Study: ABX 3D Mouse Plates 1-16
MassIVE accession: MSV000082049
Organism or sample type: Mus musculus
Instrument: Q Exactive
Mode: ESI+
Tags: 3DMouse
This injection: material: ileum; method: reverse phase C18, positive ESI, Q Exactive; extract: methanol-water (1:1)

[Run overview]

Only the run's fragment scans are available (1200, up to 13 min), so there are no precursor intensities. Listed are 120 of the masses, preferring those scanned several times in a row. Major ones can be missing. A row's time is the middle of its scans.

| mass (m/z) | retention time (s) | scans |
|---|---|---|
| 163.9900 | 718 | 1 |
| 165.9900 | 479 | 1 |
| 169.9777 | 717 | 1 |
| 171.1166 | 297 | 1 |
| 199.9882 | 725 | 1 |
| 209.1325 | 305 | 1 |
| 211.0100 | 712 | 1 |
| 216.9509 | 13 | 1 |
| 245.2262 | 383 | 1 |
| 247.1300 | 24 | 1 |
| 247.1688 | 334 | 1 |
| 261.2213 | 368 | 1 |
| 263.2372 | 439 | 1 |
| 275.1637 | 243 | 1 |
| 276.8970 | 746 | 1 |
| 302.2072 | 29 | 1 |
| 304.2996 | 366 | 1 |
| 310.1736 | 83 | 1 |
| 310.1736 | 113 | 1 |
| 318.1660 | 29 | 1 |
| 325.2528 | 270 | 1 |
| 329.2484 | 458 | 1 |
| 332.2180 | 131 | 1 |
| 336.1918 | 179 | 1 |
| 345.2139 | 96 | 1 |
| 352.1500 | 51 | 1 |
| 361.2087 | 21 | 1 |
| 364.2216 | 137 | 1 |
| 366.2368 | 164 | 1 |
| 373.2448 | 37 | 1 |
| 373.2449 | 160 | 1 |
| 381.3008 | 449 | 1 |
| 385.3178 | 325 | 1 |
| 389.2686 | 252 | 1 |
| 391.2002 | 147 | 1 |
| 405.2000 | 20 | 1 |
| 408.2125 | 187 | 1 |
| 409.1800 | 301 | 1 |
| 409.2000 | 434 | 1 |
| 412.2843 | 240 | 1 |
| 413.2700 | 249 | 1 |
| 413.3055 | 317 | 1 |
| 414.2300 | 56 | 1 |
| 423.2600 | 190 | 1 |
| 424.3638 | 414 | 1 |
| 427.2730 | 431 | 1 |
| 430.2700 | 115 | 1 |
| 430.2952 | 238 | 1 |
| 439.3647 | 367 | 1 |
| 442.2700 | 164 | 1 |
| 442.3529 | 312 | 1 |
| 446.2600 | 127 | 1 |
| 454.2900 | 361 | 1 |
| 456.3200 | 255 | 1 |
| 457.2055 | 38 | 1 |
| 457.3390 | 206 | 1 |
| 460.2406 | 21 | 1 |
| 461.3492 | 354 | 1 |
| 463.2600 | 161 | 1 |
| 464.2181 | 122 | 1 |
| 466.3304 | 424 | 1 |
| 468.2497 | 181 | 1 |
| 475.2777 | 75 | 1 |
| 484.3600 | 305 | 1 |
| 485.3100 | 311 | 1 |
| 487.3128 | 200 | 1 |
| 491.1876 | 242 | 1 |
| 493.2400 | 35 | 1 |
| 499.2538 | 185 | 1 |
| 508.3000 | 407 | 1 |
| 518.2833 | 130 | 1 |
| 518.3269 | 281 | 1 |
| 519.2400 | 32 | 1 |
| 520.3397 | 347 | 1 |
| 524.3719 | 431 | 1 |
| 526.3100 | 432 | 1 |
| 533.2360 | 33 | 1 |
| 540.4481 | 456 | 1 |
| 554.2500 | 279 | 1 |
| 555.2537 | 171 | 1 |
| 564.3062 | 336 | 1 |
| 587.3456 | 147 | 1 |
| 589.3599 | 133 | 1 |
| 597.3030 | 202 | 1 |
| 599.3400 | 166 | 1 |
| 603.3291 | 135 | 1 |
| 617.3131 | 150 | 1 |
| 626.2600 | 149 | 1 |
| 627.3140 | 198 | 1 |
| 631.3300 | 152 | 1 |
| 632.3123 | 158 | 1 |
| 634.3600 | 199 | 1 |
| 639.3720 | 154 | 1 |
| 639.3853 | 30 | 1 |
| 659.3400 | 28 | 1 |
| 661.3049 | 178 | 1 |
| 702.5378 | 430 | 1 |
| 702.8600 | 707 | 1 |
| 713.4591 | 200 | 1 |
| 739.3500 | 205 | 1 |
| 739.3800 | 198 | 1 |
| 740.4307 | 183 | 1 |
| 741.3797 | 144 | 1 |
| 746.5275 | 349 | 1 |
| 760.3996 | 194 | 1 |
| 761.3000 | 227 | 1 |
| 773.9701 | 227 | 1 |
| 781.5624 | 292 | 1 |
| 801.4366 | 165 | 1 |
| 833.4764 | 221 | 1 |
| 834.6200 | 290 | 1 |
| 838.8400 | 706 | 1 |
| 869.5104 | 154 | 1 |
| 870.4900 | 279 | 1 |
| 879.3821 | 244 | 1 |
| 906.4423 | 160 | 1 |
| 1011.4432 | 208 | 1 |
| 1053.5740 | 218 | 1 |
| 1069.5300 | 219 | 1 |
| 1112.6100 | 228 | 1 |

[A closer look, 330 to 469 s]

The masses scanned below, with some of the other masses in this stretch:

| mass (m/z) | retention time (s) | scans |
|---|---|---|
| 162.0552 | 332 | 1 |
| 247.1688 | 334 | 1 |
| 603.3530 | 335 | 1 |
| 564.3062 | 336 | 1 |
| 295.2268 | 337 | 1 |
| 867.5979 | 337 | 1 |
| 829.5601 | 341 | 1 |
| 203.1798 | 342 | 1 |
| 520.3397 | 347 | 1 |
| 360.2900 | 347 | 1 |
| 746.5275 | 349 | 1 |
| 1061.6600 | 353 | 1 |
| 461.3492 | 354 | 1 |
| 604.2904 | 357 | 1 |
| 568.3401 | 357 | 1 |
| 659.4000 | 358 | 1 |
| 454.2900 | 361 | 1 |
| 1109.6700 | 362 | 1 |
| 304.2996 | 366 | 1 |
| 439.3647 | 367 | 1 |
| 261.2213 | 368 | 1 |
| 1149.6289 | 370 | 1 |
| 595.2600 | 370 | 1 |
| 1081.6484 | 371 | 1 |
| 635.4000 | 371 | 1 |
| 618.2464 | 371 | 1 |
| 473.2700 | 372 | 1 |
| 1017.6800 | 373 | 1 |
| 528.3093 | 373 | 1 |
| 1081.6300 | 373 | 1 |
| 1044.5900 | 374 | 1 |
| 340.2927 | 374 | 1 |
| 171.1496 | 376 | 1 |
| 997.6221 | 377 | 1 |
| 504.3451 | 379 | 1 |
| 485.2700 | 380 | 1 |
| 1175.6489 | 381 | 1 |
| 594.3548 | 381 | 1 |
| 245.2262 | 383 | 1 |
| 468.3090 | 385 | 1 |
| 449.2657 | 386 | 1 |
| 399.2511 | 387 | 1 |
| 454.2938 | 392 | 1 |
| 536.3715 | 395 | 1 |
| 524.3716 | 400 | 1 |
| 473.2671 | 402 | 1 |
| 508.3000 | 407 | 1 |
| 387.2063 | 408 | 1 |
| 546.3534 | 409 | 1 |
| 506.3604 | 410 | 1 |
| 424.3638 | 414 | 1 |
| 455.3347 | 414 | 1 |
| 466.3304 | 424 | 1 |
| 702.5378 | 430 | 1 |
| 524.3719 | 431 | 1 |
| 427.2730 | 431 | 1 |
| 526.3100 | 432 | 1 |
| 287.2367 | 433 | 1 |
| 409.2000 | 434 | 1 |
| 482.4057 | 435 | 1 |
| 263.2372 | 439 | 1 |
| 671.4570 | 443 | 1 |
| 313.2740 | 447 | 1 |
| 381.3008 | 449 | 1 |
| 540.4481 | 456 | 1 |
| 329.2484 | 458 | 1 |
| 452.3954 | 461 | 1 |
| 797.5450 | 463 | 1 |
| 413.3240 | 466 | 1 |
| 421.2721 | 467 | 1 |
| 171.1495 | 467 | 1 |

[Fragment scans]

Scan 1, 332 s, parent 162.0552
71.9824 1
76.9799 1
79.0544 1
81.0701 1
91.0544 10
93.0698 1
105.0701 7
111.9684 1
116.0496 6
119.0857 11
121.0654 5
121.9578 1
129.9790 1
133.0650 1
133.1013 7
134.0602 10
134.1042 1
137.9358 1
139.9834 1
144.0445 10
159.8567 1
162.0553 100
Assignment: C9H8NO2+; most likely C9H7NO2 as [M+H]+. No structure assigned. Confidence 0.97.
Assigned peaks:
- 162.0553 C9H8NO2+ precursor
- 144.0445 C9H6NO+ loss of H2O
- 134.0602 C8H8NO+ loss of CO
- 116.0496 C8H6N+ loss of CH2O2
- 91.0544 C7H7+ loss of C2HNO2
- 79.0544 C6H7+ loss of C3HNO2
Structure candidates for C9H7NO2 [M+H]+, most likely first:
- 12% 3-hydroxy-1H-quinolin-2-one, O=c1[nH]c2ccccc2cc1O
- 7% 2,8-Quinolinediol, O=c1ccc2cccc(O)c2[nH]1
- 6% quinoline-2,6-diol, Oc1ccc2nc(O)ccc2c1
- 5% 2,4-Quinolinediol, Oc1cc(O)c2ccccc2n1
- 70% other

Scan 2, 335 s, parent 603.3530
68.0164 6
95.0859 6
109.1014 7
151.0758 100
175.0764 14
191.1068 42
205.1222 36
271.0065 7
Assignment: Ion formula C34H51O9+; adduct and structure open. Confidence 0.92.
Assigned peaks:
- 205.1222 C13H17O2+
- 191.1068 C12H15O2+
- 175.0764 C11H11O2+
- 151.0758 C9H11O2+
- 109.1014 C8H13+
- 95.0859 C7H11+

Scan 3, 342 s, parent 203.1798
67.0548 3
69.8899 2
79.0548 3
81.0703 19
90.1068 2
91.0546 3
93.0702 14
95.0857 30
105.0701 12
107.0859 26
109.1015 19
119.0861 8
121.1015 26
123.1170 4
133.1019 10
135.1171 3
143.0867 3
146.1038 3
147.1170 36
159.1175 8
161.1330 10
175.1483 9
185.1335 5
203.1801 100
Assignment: Ion formula C15H23+; adduct and structure open. Confidence 1.00.
Assigned peaks:
- 203.1801 C15H23+ precursor
- 175.1483 C13H19+ loss of C2H4
- 161.1330 C12H17+ loss of C3H6
- 159.1175 C12H15+ loss of C3H8
- 147.1170 C11H15+ loss of C4H8
- 135.1171 C10H15+ loss of C5H8
- 133.1019 C10H13+ loss of C5H10
- 123.1170 C9H15+ loss of C6H8
- 121.1015 C9H13+ loss of C6H10
- 119.0861 C9H11+ loss of C6H12
- 109.1015 C8H13+ loss of C7H10
- 107.0859 C8H11+ loss of C7H12
- 105.0701 C8H9+ loss of C7H14
- 95.0857 C7H11+
- 93.0702 C7H9+
- 91.0546 C7H7+
- 81.0703 C6H9+
- 79.0548 C6H7+
- 67.0548 C5H7+

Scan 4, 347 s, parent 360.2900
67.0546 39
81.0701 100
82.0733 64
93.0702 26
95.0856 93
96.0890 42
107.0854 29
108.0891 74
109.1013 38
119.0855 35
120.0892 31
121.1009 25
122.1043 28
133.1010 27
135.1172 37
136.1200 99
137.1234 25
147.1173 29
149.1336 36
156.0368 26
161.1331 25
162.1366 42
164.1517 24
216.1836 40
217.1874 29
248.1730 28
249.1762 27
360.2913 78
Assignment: Low-mass fragments fit 161.1331 C12H17+, 147.1173 C11H15+, 135.1172 C10H15+, 133.1010 C10H13+, 121.1009 C9H13+, 119.0855 C9H11+, 109.1013 C8H13+, 107.0854 C8H11+, 95.0856 C7H11+, 93.0702 C7H9+, 81.0701 C6H9+, 67.0546 C5H7+.

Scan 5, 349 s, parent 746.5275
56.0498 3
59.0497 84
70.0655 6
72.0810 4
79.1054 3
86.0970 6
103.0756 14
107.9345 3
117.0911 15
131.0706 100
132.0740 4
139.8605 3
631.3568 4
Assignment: C36H76NO14+; most likely C36H72O14 as [M+NH4]+. No structure assigned. Confidence 0.93.
Assigned peaks:
- 131.0706 C6H11O3+
- 117.0911 C6H13O2+
- 103.0756 C5H11O2+
- 59.0497 C3H7O+
Structure candidates for C36H72O14 [M+NH4]+, most likely first:
- 16% CC(O)COC(C)COC(C)COC(C)COC(C)COC(C)COC(C)COC(C)COC(C)COC(C)COC(C)COCCC(=O)O
- 84% other

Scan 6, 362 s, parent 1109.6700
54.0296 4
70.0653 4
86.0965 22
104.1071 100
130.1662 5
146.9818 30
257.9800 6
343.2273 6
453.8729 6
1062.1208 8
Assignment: Low-mass fragments fit 104.1071 C5H14NO+, 86.0965 C5H12N+.

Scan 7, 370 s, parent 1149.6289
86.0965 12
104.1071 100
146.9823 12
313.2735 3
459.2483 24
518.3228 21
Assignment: Low-mass fragments fit 104.1071 C5H14NO+, 86.0965 C5H12N+.

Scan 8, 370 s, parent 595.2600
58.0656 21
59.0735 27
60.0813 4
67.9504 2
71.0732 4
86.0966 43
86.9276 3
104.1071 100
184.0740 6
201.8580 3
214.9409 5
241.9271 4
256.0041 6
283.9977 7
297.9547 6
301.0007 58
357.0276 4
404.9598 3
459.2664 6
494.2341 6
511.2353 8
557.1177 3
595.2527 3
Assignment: Low-mass fragments fit 104.1071 C5H14NO+, 86.0966 C5H12N+, 58.0656 C3H8N+.

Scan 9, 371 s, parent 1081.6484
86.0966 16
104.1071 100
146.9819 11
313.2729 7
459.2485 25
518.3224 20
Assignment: Low-mass fragments fit 104.1071 C5H14NO+, 86.0966 C5H12N+.

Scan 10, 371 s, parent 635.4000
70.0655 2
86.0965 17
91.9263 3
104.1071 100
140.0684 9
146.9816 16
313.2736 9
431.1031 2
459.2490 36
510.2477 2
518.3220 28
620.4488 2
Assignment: Low-mass fragments fit 104.1071 C5H14NO+, 86.0965 C5H12N+.

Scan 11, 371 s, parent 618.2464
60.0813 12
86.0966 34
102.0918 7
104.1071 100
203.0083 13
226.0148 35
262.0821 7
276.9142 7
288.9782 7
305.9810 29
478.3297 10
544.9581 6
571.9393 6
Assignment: Low-mass fragments fit 104.1071 C5H14NO+, 102.0918 C5H12NO+, 86.0966 C5H12N+, 60.0813 C3H10N+.

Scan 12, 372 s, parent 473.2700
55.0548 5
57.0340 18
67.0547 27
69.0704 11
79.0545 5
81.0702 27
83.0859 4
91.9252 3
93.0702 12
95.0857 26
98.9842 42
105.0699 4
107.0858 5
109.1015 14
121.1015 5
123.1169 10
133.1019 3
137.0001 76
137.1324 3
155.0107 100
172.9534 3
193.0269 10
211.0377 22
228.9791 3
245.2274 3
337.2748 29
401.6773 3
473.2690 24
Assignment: Low-mass fragments fit 123.1169 C9H15+, 109.1015 C8H13+, 107.0858 C8H11+, 95.0857 C7H11+, 93.0702 C7H9+, 81.0702 C6H9+, 69.0704 C5H9+, 67.0547 C5H7+, 57.0340 C3H5O+, 55.0548 C4H7+.

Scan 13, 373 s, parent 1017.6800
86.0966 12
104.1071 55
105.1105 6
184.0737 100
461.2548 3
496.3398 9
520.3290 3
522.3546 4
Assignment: Low-mass fragments fit 104.1071 C5H14NO+, 86.0966 C5H12N+.

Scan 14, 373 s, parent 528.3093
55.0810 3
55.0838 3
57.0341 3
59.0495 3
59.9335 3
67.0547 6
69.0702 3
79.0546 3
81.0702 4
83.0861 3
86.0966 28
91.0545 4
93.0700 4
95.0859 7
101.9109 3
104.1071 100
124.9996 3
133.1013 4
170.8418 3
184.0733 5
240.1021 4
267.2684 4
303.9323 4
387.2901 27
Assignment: Ion formula C27H47NO7P+; adduct and structure open. Confidence 0.97. Likely class: Glycerophospholipids. This scan alone may not settle the call.
Assigned peaks:
- 387.2901 C25H39O3+
- 184.0733 C5H15NO4P+
- 133.1013 C10H13+
- 104.1071 C5H14NO+
- 95.0859 C7H11+
- 86.0966 C5H12N+
- 81.0702 C6H9+
- 67.0547 C5H7+

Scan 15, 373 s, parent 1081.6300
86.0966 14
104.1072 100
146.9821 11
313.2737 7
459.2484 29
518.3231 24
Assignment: Tentatively the lipid LPE 22:4 (C27H48NO7P, [2M+Na]+). Another ion of the same compound would help confirm this. Confidence 0.59.
Assigned peaks:
- 146.9821 C2H5NaO4P+
- 104.1072 C5H14NO+
- 86.0966 C5H12N+

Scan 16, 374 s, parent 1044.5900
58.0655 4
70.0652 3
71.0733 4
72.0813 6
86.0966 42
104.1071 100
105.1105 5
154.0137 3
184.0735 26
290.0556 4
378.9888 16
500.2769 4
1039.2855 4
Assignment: Low-mass fragments fit 104.1071 C5H14NO+, 86.0966 C5H12N+, 72.0813 C4H10N+.

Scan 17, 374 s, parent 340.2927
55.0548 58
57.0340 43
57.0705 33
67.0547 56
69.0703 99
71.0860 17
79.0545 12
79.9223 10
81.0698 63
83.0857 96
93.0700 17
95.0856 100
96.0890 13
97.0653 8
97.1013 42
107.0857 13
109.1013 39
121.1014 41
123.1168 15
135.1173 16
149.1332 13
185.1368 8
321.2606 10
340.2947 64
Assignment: Low-mass fragments fit 135.1173 C10H15+, 123.1168 C9H15+, 121.1014 C9H13+, 109.1013 C8H13+, 107.0857 C8H11+, 97.1013 C7H13+, 97.0653 C6H9O+, 95.0856 C7H11+, 93.0700 C7H9+, 83.0857 C6H11+, 81.0698 C6H9+, 79.0545 C6H7+, 71.0860 C5H11+, 69.0703 C5H9+, 67.0547 C5H7+, 57.0705 C4H9+, 57.0340 C3H5O+, 55.0548 C4H7+.

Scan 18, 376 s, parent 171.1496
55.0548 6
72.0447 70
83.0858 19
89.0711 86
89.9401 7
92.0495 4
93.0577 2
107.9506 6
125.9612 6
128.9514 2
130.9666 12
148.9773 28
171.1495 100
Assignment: C9H19N2O+; most likely C9H18N2O as [M+H]+. No structure assigned. Confidence 0.88.
Assigned peaks:
- 171.1495 C9H19N2O+ precursor
- 92.0495 C6H6N+
- 89.0711 C3H9N2O+ loss of C6H10
- 83.0858 C6H11+ loss of C3H8N2O
- 72.0447 C3H6NO+ loss of C6H13N
- 55.0548 C4H7+
Structure candidates for C9H18N2O [M+H]+, most likely first:
- 28% 3-Cyclohexyl-1,1-dimethylurea, CN(C)C(=O)NC1CCCCC1
- 72% other

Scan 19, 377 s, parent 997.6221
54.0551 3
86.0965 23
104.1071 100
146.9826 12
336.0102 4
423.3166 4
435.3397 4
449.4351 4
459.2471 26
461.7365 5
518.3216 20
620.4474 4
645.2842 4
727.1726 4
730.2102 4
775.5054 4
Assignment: Low-mass fragments fit 104.1071 C5H14NO+, 86.0965 C5H12N+.

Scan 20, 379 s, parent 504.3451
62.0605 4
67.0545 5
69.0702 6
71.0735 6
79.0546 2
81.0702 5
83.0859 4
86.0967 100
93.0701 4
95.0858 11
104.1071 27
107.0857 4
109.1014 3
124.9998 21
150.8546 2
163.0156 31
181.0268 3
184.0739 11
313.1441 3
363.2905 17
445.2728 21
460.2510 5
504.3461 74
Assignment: Tentative composition C26H51NO6P+. Confidence 0.84.
Assigned peaks:
- 504.3461 C26H51NO6P+ precursor
- 445.2728 C23H42O6P+ loss of C3H9N
- 363.2905 C23H39O3+
- 184.0739 C5H15NO4P+
- 163.0156 C5H8O4P+
- 124.9998 C2H6O4P+
- 104.1071 C5H14NO+
- 95.0858 C7H11+
- 93.0701 C7H9+
- 86.0967 C5H12N+
- 81.0702 C6H9+
- 69.0702 C5H9+
- 67.0545 C5H7+
- 62.0605 C2H8NO+

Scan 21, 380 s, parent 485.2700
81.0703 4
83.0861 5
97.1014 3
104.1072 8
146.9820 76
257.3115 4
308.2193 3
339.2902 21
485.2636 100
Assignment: Low-mass fragments fit 104.1072 C5H14NO+, 83.0861 C6H11+, 81.0703 C6H9+.

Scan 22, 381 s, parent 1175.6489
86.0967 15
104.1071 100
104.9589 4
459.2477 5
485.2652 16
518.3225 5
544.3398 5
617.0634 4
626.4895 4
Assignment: Low-mass fragments fit 104.1071 C5H14NO+, 86.0967 C5H12N+.

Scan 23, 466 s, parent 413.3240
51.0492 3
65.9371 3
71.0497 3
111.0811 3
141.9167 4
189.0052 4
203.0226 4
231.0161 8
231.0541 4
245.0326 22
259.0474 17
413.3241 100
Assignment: Ion formula C22H46NaO5+; adduct and structure open. Another ion of the same compound would help confirm this.

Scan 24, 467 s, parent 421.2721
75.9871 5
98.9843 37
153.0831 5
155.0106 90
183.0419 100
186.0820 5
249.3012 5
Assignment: Tentative composition C21H42O6P+. Confidence 0.58.
Assigned peaks:
- 183.0419 C5H12O5P+
- 155.0106 C3H8O5P+
- 98.9843 H4O4P+

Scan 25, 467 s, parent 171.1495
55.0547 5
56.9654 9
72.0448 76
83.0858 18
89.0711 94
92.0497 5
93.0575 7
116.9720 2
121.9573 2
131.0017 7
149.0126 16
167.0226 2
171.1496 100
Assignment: C9H19N2O+; most likely C9H18N2O as [M+H]+. No structure assigned. Confidence 0.88.
Assigned peaks:
- 171.1496 C9H19N2O+ precursor
- 92.0497 C6H6N+
- 89.0711 C3H9N2O+ loss of C6H10
- 83.0858 C6H11+ loss of C3H8N2O
- 72.0448 C3H6NO+ loss of C6H13N
- 55.0547 C4H7+
Structure candidates for C9H18N2O [M+H]+, most likely first:
- 27% 3-Cyclohexyl-1,1-dimethylurea, CN(C)C(=O)NC1CCCCC1
- 73% other

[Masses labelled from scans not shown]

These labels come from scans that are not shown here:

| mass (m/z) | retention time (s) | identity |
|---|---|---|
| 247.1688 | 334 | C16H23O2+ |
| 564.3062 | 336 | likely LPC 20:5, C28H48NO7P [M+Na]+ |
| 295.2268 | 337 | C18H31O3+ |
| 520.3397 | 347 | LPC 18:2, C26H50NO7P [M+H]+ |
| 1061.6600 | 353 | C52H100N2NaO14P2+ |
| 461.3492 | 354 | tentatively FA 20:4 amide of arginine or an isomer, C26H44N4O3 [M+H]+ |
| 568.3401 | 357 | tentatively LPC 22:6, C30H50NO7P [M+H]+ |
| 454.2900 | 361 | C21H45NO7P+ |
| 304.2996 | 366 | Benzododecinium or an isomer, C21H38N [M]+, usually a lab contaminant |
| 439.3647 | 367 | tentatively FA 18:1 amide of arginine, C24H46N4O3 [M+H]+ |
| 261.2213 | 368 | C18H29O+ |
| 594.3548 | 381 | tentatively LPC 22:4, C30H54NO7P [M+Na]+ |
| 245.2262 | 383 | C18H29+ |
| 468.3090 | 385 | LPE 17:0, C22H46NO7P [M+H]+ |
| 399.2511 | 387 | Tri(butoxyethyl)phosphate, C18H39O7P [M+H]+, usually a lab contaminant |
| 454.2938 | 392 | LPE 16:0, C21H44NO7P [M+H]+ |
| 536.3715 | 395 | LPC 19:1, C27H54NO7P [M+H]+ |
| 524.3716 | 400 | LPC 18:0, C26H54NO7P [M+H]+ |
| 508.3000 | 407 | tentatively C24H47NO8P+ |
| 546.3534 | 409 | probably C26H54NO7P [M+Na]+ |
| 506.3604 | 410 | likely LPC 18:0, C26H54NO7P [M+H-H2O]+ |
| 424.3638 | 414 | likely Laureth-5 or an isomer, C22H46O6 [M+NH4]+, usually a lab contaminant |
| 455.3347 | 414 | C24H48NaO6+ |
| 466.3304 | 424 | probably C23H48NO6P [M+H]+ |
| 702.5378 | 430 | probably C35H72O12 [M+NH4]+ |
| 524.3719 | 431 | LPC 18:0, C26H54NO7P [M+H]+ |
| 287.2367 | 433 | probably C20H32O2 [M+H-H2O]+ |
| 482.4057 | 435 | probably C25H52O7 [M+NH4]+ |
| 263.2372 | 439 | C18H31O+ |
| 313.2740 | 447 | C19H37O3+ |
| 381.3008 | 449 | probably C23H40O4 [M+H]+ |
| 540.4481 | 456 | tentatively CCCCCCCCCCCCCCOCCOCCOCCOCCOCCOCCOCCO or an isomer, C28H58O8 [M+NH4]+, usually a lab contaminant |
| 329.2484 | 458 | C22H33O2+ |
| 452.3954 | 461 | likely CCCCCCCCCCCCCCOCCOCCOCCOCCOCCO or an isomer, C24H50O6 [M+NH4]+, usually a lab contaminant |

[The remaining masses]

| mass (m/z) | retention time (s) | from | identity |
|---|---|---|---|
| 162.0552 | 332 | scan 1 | probably C9H7NO2 [M+H]+ |
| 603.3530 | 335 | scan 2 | C34H51O9+ |
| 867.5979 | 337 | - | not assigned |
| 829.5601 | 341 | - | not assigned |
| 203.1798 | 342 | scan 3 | C15H23+ |
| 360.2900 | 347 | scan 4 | not assigned |
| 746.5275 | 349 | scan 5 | probably C36H72O14 [M+NH4]+ |
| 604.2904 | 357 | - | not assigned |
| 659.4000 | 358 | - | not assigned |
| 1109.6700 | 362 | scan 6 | not assigned |
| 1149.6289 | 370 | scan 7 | not assigned |
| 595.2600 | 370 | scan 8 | not assigned |
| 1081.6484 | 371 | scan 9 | not assigned |
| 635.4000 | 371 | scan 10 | not assigned |
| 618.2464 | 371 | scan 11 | not assigned |
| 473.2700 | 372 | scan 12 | not assigned |
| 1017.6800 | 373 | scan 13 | not assigned |
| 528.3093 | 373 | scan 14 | probably C27H47NO7P+ |
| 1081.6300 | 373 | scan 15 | tentatively LPE 22:4, C27H48NO7P [2M+Na]+ |
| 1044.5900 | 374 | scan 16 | not assigned |
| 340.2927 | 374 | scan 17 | not assigned |
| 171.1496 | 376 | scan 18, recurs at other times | probably C9H18N2O [M+H]+ (perhaps background, or a peak's tail) |
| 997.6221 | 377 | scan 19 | not assigned |
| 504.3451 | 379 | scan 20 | tentatively C26H51NO6P+ |
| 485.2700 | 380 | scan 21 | not assigned |
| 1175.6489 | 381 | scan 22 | not assigned |
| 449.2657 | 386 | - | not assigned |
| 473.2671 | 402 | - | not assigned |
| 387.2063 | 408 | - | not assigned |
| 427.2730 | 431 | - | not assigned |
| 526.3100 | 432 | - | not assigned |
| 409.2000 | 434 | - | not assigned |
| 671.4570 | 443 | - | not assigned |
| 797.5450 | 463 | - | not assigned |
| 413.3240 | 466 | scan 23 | probably C22H46NaO5+ |
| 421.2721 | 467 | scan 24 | tentatively C21H42O6P+ |
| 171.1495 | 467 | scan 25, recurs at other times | probably C9H18N2O [M+H]+ (perhaps background, or a peak's tail) |